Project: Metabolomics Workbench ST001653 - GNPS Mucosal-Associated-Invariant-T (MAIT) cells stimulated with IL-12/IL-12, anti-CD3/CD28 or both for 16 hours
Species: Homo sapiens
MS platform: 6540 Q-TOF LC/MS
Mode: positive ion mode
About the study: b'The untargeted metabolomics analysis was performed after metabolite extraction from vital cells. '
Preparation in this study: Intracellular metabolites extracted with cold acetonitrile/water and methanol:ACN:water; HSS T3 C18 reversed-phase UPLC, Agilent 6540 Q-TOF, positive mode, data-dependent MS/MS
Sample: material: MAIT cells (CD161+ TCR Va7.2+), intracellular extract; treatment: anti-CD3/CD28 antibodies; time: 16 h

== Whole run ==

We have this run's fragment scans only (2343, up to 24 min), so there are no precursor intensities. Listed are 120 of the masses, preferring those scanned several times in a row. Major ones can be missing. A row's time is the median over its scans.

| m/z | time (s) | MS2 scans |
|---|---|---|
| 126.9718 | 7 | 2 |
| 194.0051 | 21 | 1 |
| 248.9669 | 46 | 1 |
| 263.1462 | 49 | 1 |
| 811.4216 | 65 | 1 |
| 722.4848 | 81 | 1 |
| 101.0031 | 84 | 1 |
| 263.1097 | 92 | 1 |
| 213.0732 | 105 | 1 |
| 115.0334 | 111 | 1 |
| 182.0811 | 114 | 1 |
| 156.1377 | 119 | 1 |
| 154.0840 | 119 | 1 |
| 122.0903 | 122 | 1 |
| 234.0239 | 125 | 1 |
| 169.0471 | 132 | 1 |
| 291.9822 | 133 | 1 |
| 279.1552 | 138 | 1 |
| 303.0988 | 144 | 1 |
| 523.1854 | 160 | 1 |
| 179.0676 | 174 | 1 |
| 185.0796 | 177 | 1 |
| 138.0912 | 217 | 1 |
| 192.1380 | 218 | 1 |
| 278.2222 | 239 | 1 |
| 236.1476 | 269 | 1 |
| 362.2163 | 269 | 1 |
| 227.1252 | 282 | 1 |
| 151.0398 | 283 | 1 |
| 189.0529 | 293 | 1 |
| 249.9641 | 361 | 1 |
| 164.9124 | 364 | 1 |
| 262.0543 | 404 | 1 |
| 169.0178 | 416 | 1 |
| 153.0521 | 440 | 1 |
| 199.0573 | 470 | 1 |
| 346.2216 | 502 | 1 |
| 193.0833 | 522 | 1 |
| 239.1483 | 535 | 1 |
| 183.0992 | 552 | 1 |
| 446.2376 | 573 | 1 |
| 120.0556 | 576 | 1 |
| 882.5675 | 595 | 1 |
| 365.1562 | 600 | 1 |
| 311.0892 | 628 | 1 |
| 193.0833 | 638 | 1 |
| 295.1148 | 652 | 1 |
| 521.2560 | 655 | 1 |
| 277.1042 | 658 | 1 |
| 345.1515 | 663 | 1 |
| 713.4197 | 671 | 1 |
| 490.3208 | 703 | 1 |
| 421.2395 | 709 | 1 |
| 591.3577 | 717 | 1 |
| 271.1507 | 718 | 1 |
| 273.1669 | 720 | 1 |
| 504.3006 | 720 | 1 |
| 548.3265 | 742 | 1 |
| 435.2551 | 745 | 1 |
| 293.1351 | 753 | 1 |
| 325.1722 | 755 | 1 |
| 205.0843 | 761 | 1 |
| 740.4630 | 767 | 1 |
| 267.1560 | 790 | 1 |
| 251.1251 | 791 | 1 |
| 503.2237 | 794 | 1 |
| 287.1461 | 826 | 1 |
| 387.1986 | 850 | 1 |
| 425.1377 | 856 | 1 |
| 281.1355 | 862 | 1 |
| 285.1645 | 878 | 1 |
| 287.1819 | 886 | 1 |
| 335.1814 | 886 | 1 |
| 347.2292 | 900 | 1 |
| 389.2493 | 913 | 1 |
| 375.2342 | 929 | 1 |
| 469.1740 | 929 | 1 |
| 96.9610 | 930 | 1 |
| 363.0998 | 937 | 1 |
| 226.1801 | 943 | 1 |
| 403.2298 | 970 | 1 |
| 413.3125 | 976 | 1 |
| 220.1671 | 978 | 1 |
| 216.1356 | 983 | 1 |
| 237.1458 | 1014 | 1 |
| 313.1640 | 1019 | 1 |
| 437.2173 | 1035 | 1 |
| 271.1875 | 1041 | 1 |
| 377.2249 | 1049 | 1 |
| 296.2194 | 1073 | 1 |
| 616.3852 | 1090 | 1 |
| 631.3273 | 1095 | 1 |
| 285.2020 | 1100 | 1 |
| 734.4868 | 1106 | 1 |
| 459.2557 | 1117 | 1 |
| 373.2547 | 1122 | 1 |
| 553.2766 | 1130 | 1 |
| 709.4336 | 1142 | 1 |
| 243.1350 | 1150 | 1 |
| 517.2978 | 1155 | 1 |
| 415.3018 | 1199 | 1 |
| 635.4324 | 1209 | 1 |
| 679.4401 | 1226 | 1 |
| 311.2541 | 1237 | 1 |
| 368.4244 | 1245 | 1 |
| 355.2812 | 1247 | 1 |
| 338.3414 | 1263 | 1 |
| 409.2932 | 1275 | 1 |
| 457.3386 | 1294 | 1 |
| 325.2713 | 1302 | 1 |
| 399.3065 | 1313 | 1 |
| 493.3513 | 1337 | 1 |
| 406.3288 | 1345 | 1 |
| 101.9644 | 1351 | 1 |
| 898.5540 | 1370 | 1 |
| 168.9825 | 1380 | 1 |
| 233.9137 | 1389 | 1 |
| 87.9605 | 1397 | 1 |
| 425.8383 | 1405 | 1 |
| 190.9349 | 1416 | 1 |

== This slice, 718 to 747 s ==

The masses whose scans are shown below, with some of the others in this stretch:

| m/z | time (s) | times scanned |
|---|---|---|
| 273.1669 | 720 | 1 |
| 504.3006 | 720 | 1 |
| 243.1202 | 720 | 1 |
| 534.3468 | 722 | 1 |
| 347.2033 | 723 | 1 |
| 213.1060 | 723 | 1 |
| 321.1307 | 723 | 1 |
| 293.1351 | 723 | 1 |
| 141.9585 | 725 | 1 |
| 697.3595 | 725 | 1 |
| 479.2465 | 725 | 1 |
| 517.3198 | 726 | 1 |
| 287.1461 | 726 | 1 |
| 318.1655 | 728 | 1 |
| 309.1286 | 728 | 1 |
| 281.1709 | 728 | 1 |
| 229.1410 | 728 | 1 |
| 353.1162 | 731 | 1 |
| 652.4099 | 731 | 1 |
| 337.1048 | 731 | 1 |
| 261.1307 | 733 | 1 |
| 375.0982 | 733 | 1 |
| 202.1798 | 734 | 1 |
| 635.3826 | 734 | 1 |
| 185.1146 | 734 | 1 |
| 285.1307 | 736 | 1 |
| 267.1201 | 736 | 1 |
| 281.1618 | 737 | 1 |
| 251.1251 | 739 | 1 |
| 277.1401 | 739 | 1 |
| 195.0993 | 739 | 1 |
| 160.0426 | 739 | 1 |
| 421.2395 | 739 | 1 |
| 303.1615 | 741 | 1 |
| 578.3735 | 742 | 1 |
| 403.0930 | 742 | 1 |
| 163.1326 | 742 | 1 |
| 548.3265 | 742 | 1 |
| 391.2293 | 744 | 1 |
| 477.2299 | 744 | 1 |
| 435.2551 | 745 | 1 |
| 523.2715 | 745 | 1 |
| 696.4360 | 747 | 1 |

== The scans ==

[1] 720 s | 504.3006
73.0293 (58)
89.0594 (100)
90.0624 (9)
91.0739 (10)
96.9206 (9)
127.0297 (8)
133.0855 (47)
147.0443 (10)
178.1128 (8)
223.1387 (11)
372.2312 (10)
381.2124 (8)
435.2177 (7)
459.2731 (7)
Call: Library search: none. No confident formula. Fragments with one fitting formula: 89.0594 C4H9O2+.

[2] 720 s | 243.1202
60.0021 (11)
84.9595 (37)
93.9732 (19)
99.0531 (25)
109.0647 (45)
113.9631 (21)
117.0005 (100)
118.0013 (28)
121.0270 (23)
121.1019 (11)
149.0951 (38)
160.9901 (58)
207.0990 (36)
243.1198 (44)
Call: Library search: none. No confident formula. Precursor loses 2 H2O to 207.0990.

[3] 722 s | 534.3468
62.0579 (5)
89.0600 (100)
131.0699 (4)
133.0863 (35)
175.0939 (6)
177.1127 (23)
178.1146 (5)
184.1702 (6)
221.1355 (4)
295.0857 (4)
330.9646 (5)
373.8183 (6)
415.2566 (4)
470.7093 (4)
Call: Ion C23H52NO12+, likely [M+NH4]+ of C23H48O12; structure open. Confidence 0.94. Class: Organooxygen compounds.
Peak assignments:
  177.1127 C8H17O4+
  133.0863 C6H13O3+
  89.0600 C4H9O2+

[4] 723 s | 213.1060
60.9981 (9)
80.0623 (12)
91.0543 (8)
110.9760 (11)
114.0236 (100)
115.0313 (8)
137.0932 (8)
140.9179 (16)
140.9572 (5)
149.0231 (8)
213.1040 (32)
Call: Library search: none. Tentative formulas, best first: C10H17N2OS+ 0.25. Fragments with one fitting formula: 91.0543 C7H7+.

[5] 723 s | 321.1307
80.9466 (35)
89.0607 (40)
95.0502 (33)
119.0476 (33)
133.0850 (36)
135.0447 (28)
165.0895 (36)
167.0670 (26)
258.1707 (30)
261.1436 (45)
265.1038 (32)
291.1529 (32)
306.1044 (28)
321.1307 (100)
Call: Ion formula probably C15H22NaO6+.

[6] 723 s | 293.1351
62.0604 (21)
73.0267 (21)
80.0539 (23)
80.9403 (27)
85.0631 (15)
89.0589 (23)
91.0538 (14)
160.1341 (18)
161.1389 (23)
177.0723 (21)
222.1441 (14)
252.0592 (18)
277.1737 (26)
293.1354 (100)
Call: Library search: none. No confident formula. Fragments with one fitting formula: 161.1389 C6H17N4O+, 91.0538 C7H7+, 89.0589 C4H9O2+, 62.0604 C2H8NO+.

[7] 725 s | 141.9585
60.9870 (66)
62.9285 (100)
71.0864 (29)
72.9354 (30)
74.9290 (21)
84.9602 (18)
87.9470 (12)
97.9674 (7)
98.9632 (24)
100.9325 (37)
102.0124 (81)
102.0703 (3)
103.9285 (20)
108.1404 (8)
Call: Likely inorganic or metal-containing ion. Confidence 0.65.

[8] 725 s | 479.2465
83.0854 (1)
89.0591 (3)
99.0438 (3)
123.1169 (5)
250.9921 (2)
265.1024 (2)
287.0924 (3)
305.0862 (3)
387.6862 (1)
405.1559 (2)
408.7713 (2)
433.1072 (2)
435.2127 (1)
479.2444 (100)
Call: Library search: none. No confident formula. Fragments with one fitting formula: 123.1169 C9H15+, 89.0591 C4H9O2+, 83.0854 C6H11+.

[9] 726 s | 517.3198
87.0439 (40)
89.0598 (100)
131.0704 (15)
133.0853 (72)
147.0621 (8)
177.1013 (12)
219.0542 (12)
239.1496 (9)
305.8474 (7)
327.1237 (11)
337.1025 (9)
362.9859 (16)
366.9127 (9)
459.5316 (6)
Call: Comes out with scan 3, and together they fit one molecule, C23H48O12, as [M+NH4]+ there and [M+H]+ here. The ion is then C23H49O12+.
Peak assignments:
  239.1496 C10H23O6+
  133.0853 C6H13O3+
  131.0704 C6H11O3+
  89.0598 C4H9O2+
  87.0439 C4H7O2+

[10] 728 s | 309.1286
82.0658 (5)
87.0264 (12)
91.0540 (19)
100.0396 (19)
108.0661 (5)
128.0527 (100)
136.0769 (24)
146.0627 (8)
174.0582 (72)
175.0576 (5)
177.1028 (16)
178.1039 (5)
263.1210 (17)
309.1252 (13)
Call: Likely benzylpenilloic acid, CC1(C)SC(CNC(=O)Cc2ccccc2)NC1C(=O)O (C15H20N2O3S, [M+H]+). Confidence 0.76.
Peak assignments:
  309.1252 C15H21N2O3S+ (precursor)
  263.1210 C14H19N2OS+ (CH2O2 lost)
  177.1028 C10H13N2O+ (C5H8O2S lost)
  175.0576 C11H11S+ (C4H10N2O3 lost)
  174.0582 C7H12NO2S+ (piece *CC1NC(C(=O)O)C(C)(C)S1)
  146.0627 C6H12NOS+ (C9H9NO2 lost)
  128.0527 C6H10NS+ (C9H11NO3 lost)
  108.0661 C3H10NO3+
  100.0396 C4H6NO2+
  91.0540 C7H7+ benzyl/tropylium
  87.0264 C4H7S+
  82.0658 C5H8N+
Chance of each structure for C15H20N2O3S [M+H]+:
  benzylpenilloic acid, CC1(C)SC(CNC(=O)Cc2ccccc2)NC1C(=O)O, p=0.76
  other, p=0.24

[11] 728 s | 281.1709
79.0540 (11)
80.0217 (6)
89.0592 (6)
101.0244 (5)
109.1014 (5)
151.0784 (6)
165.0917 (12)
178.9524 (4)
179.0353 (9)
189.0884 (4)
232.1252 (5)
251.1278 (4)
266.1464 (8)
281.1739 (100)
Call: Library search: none. No confident formula. Fragments with one fitting formula: 109.1014 C8H13+, 89.0592 C4H9O2+, 79.0540 C6H7+.

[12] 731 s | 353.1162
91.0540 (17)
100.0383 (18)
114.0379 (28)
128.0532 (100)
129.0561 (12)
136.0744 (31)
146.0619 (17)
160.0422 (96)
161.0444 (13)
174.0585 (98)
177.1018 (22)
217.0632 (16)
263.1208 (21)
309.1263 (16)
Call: [M+H]+ of C16H20N2O5S; best candidate, uncertain: Benzylpenicilloic acid, CC1(C)SC(C(NC(=O)Cc2ccccc2)C(=O)O)NC1C(=O)O. Confidence 0.67. Class: Carboxylic acids and derivatives.
Peak assignments:
  309.1263 C15H21N2O3S+ (CO2 lost)
  263.1208 C14H19N2OS+ (C2H2O4 lost)
  217.0632 C8H13N2O3S+ (C8H8O2 lost)
  177.1018 C10H13N2O+ (C6H8O4S lost)
  174.0585 C7H12NO2S+ (C9H9NO3 lost)
  160.0422 C6H10NO2S+ (C10H11NO3 lost)
  136.0744 C8H10NO+
  128.0532 C6H10NS+
  100.0383 C4H6NO2+
  91.0540 C7H7+
Chance of each structure for C16H20N2O5S [M+H]+:
  Benzylpenicilloic acid, CC1(C)SC(C(NC(=O)Cc2ccccc2)C(=O)O)NC1C(=O)O, p=0.67
  CC1(C)C(C(=O)O)N2C(=O)C(NC(=O)Cc3ccccc3)C2[SH]1O, p=0.07
  other, p=0.26

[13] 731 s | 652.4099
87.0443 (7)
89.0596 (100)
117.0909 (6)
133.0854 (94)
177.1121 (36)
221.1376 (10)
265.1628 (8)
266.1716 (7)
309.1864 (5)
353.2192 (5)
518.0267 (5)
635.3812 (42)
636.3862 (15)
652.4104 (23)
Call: Tentative: HO-PEG14-OH (C28H58O15, [M+NH4]+), OCCOCCOCCOCCOCCOCCOCCOCCOCCOCCOCCOCCOCCOCCO, or a close isomer.
Peak assignments:
  652.4104 C28H62NO15+ (precursor)
  221.1376 C10H21O5+
  177.1121 C8H17O4+
  133.0854 C6H13O3+
  117.0909 C6H13O2+
  89.0596 C4H9O2+
  87.0443 C4H7O2+

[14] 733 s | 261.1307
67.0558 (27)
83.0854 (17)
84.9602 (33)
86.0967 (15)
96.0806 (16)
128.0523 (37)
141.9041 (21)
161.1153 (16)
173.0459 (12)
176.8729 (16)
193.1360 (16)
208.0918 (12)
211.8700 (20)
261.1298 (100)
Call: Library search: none. No confident formula. Fragments with one fitting formula: 96.0806 C6H10N+, 86.0967 C5H12N+, 83.0854 C6H11+.

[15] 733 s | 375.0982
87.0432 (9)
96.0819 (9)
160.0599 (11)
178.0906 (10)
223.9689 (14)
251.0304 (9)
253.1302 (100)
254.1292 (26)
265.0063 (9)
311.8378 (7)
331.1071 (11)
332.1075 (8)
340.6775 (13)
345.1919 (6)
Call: Appears at about the same time as scan 12, and the two masses fit one molecule, C16H20N2O5S, as [M+H]+ there and [M+Na]+ here. That would make the ion C16H20N2NaO5S+.
Peak assignments:
  331.1071 C15H20N2NaO3S+ (CO2 lost)
  253.1302 C14H18N2NaO+ (C2H2O4S lost)
  160.0599 C6H10NO4+
  87.0432 C4H7O2+
Chance of each structure for C16H20N2O5S [M+Na]+:
  Benzylpenicilloic acid, CC1(C)SC(C(NC(=O)Cc2ccccc2)C(=O)O)NC1C(=O)O, p=0.43
  CC(C)(S)C(NC=C(NC(=O)Cc1ccccc1)C(=O)O)C(=O)O, p=0.08
  CC1(C)C(C(=O)O)N2C(=O)C(NC(=O)Cc3ccccc3)C2[SH]1O, p=0.04
  other, p=0.45

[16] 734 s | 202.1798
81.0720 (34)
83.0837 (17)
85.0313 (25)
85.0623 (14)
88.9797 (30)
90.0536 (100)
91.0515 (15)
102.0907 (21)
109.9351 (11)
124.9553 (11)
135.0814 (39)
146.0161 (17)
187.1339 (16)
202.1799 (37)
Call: Ion formula probably C11H24NO2+. Some main peaks are unassigned, so the spectrum may be mixed.

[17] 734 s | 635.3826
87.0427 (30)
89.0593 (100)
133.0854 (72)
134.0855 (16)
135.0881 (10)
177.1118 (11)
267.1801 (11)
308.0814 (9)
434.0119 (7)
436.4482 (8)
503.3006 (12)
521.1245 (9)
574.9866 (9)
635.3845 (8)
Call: Elutes with scan 13, and together they fit one molecule, C28H58O15, as [M+NH4]+ there and [M+H]+ here. Likely HO-PEG14-OH, OCCOCCOCCOCCOCCOCCOCCOCCOCCOCCOCCOCCOCCOCCO (C28H58O15, [M+H]+). This scan alone may not settle the call. Confidence 0.79.
Peak assignments:
  635.3845 C28H59O15+ (precursor)
  267.1801 C12H27O6+ (piece *CCOCCOCCOCCOCCOCCO)
  177.1118 C8H17O4+ (piece *CCOCCOCCOCCO)
  133.0854 C6H13O3+ (piece *CCOCCOCCO)
  89.0593 C4H9O2+ (piece *CCOCCO)
Chance of each structure for C28H58O15 [M+H]+:
  HO-PEG14-OH, OCCOCCOCCOCCOCCOCCOCCOCCOCCOCCOCCOCCOCCOCCO, p=0.79
  other, p=0.21

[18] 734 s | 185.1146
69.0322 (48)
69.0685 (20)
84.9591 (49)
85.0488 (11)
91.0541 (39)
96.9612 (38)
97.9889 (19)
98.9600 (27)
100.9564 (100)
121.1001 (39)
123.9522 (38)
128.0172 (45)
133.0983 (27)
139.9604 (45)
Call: Ion formula probably C8H18NaO3+. This ion alone may not settle the call. Some main peaks are unassigned, so the spectrum may be mixed.

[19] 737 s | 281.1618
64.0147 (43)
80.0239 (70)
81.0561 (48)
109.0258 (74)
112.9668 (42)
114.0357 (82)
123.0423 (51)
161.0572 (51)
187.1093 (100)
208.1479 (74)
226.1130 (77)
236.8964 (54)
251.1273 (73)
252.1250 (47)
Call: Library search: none. No confident formula. Fragments with one fitting formula: 80.0239 C3H2N3+.

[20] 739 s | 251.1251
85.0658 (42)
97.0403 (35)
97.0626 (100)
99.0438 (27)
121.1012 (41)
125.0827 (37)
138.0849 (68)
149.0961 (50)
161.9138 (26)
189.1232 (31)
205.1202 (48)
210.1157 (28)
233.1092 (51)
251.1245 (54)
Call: Ion formula probably C12H20NaO4+.

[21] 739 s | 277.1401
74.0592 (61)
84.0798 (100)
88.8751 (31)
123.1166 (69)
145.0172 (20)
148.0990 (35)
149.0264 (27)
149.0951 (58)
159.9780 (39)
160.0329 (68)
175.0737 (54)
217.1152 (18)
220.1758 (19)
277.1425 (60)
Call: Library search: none. No confident formula. Fragments with one fitting formula: 123.1166 C9H15+, 84.0798 C5H10N+, 74.0592 C3H8NO+.

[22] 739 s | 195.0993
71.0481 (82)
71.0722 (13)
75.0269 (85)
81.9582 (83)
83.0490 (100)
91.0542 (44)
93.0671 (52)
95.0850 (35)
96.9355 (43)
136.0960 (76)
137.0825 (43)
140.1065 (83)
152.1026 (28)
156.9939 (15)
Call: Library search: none. No confident formula. Fragments with one fitting formula: 95.0850 C7H11+.

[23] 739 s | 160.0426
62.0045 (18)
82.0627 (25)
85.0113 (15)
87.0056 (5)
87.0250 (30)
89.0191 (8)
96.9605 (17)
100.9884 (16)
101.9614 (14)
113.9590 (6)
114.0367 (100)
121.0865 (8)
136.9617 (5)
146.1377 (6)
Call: Ion C6H10NO2S+, likely [M+H]+ of C6H9NO2S; structure open.

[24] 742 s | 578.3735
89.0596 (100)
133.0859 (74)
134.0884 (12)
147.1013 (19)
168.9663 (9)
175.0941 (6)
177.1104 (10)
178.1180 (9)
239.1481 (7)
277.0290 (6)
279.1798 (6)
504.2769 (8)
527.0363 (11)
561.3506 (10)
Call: Composition C25H56NO13+; not identified further. Confidence 0.94. Class: Organooxygen compounds.
Peak assignments:
  279.1798 C13H27O6+
  239.1481 C10H23O6+
  147.1013 C7H15O3+
  133.0859 C6H13O3+
  89.0596 C4H9O2+

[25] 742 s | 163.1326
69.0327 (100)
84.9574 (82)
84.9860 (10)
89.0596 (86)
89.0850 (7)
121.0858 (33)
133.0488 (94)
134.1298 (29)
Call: Ion C8H19O3+, likely [M+H]+ of C8H18O3; structure open. Confidence 0.97.
Peak assignments:
  121.0858 C5H13O3+ (C3H6 lost)
  89.0596 C4H9O2+ (C4H10O lost)
  69.0327 C4H5O+
Chance of each structure for C8H18O3 [M+H]+:
  Diethylene glycol diethyl ether, CCOCCOCCOCC, p=0.43
  other, p=0.57

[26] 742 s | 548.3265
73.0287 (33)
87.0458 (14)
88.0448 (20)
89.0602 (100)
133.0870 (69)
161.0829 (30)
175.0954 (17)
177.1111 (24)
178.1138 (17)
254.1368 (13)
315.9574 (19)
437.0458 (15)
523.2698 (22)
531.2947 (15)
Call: Ion formula probably C23H50NO13+. Confidence 0.75.
Peak assignments:
  254.1368 C13H20NO4+
  177.1111 C8H17O4+
  175.0954 C8H15O4+
  161.0829 C10H11NO+•
  89.0602 C4H9O2+
  73.0287 C3H5O2+

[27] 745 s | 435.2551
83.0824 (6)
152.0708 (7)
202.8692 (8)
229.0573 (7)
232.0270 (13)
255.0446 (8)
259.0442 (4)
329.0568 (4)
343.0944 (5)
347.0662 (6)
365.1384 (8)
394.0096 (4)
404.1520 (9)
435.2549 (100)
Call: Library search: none. No confident formula. Fragments with one fitting formula: 152.0708 C8H10NO2+.

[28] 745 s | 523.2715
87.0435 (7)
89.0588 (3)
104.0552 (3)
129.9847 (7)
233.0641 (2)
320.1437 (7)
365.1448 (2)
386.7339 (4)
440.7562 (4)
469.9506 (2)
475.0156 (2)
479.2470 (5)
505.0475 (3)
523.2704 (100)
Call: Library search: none. No confident formula. Fragments with one fitting formula: 89.0588 C4H9O2+, 87.0435 C4H7O2+.

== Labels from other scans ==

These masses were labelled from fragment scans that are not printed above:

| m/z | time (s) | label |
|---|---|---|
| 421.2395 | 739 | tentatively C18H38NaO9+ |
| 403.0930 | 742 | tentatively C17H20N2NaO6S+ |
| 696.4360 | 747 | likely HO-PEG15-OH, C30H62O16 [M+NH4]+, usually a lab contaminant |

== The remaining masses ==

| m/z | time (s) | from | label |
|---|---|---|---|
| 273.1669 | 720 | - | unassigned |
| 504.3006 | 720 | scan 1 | unassigned |
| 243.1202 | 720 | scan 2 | unassigned |
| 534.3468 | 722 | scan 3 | probably C23H48O12 [M+NH4]+, in a PEG-type series, so probably a contaminant |
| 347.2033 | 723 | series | likely an ethoxylated polymer, one of a series 44.026 Da apart in neutral mass |
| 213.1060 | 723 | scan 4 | unassigned |
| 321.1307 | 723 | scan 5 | tentatively C15H22NaO6+ |
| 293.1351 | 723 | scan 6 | unassigned |
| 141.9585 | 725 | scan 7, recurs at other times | probably an inorganic or metal-containing ion (perhaps background, or a peak's tail) |
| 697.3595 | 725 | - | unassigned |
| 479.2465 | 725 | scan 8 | unassigned |
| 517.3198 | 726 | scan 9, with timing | probably [M+H]+ of the molecule that gives 534.3468 (C23H48O12), in a PEG-type series, so probably a contaminant |
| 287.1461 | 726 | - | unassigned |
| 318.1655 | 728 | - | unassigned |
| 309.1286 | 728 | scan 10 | likely benzylpenilloic acid, C15H20N2O3S [M+H]+ |
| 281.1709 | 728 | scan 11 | unassigned |
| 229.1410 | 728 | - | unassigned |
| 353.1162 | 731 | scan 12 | tentatively Benzylpenicilloic acid, C16H20N2O5S [M+H]+ |
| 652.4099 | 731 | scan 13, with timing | probably [M+NH4]+ of the molecule that gives 635.3826 (likely HO-PEG14-OH), usually a lab contaminant |
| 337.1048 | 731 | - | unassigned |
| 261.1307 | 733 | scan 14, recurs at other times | unassigned (perhaps background, or a peak's tail) |
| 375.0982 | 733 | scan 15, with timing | probably [M+Na]+ of the molecule that gives 353.1162 (tentatively Benzylpenicilloic acid) |
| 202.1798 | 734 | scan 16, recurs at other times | tentatively C11H24NO2+ (the spectrum may be mixed) (perhaps background, or a peak's tail) |
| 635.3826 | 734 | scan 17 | likely HO-PEG14-OH, C28H58O15 [M+H]+, usually a lab contaminant |
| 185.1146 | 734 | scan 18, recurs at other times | tentatively C8H18NaO3+ (the spectrum may be mixed) (perhaps background, or a peak's tail) |
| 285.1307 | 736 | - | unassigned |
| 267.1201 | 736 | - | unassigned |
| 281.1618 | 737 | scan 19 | unassigned |
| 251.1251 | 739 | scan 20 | tentatively C12H20NaO4+ |
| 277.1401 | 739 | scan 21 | unassigned |
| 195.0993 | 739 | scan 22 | unassigned |
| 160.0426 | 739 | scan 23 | probably C6H9NO2S [M+H]+ |
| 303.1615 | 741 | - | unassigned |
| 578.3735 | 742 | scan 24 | C25H56NO13+, in a PEG-type series, so probably a contaminant |
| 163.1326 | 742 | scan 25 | probably C8H18O3 [M+H]+ |
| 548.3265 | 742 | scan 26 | tentatively C23H50NO13+ |
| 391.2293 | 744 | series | likely an ethoxylated polymer, one of a series 44.026 Da apart in neutral mass |
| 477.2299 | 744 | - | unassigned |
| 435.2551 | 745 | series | likely an ethoxylated polymer, one of a series 44.026 Da apart in neutral mass |
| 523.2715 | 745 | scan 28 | unassigned |

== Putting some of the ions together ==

- At 722 s, 2 masses probably come from one molecule, C23H48O12, in a PEG-type series, so probably a contaminant: 534.3468 [M+NH4]+ and 517.3198 [M+H]+.
- At 731 s, 2 masses probably come from one molecule, tentatively Benzylpenicilloic acid (C16H20N2O5S): 353.1162 [M+H]+ and 375.0982 [M+Na]+.
- At 734 s, 2 masses probably come from one molecule, likely HO-PEG14-OH (C28H58O15), usually a lab contaminant: 635.3826 [M+H]+ and 652.4099 [M+NH4]+.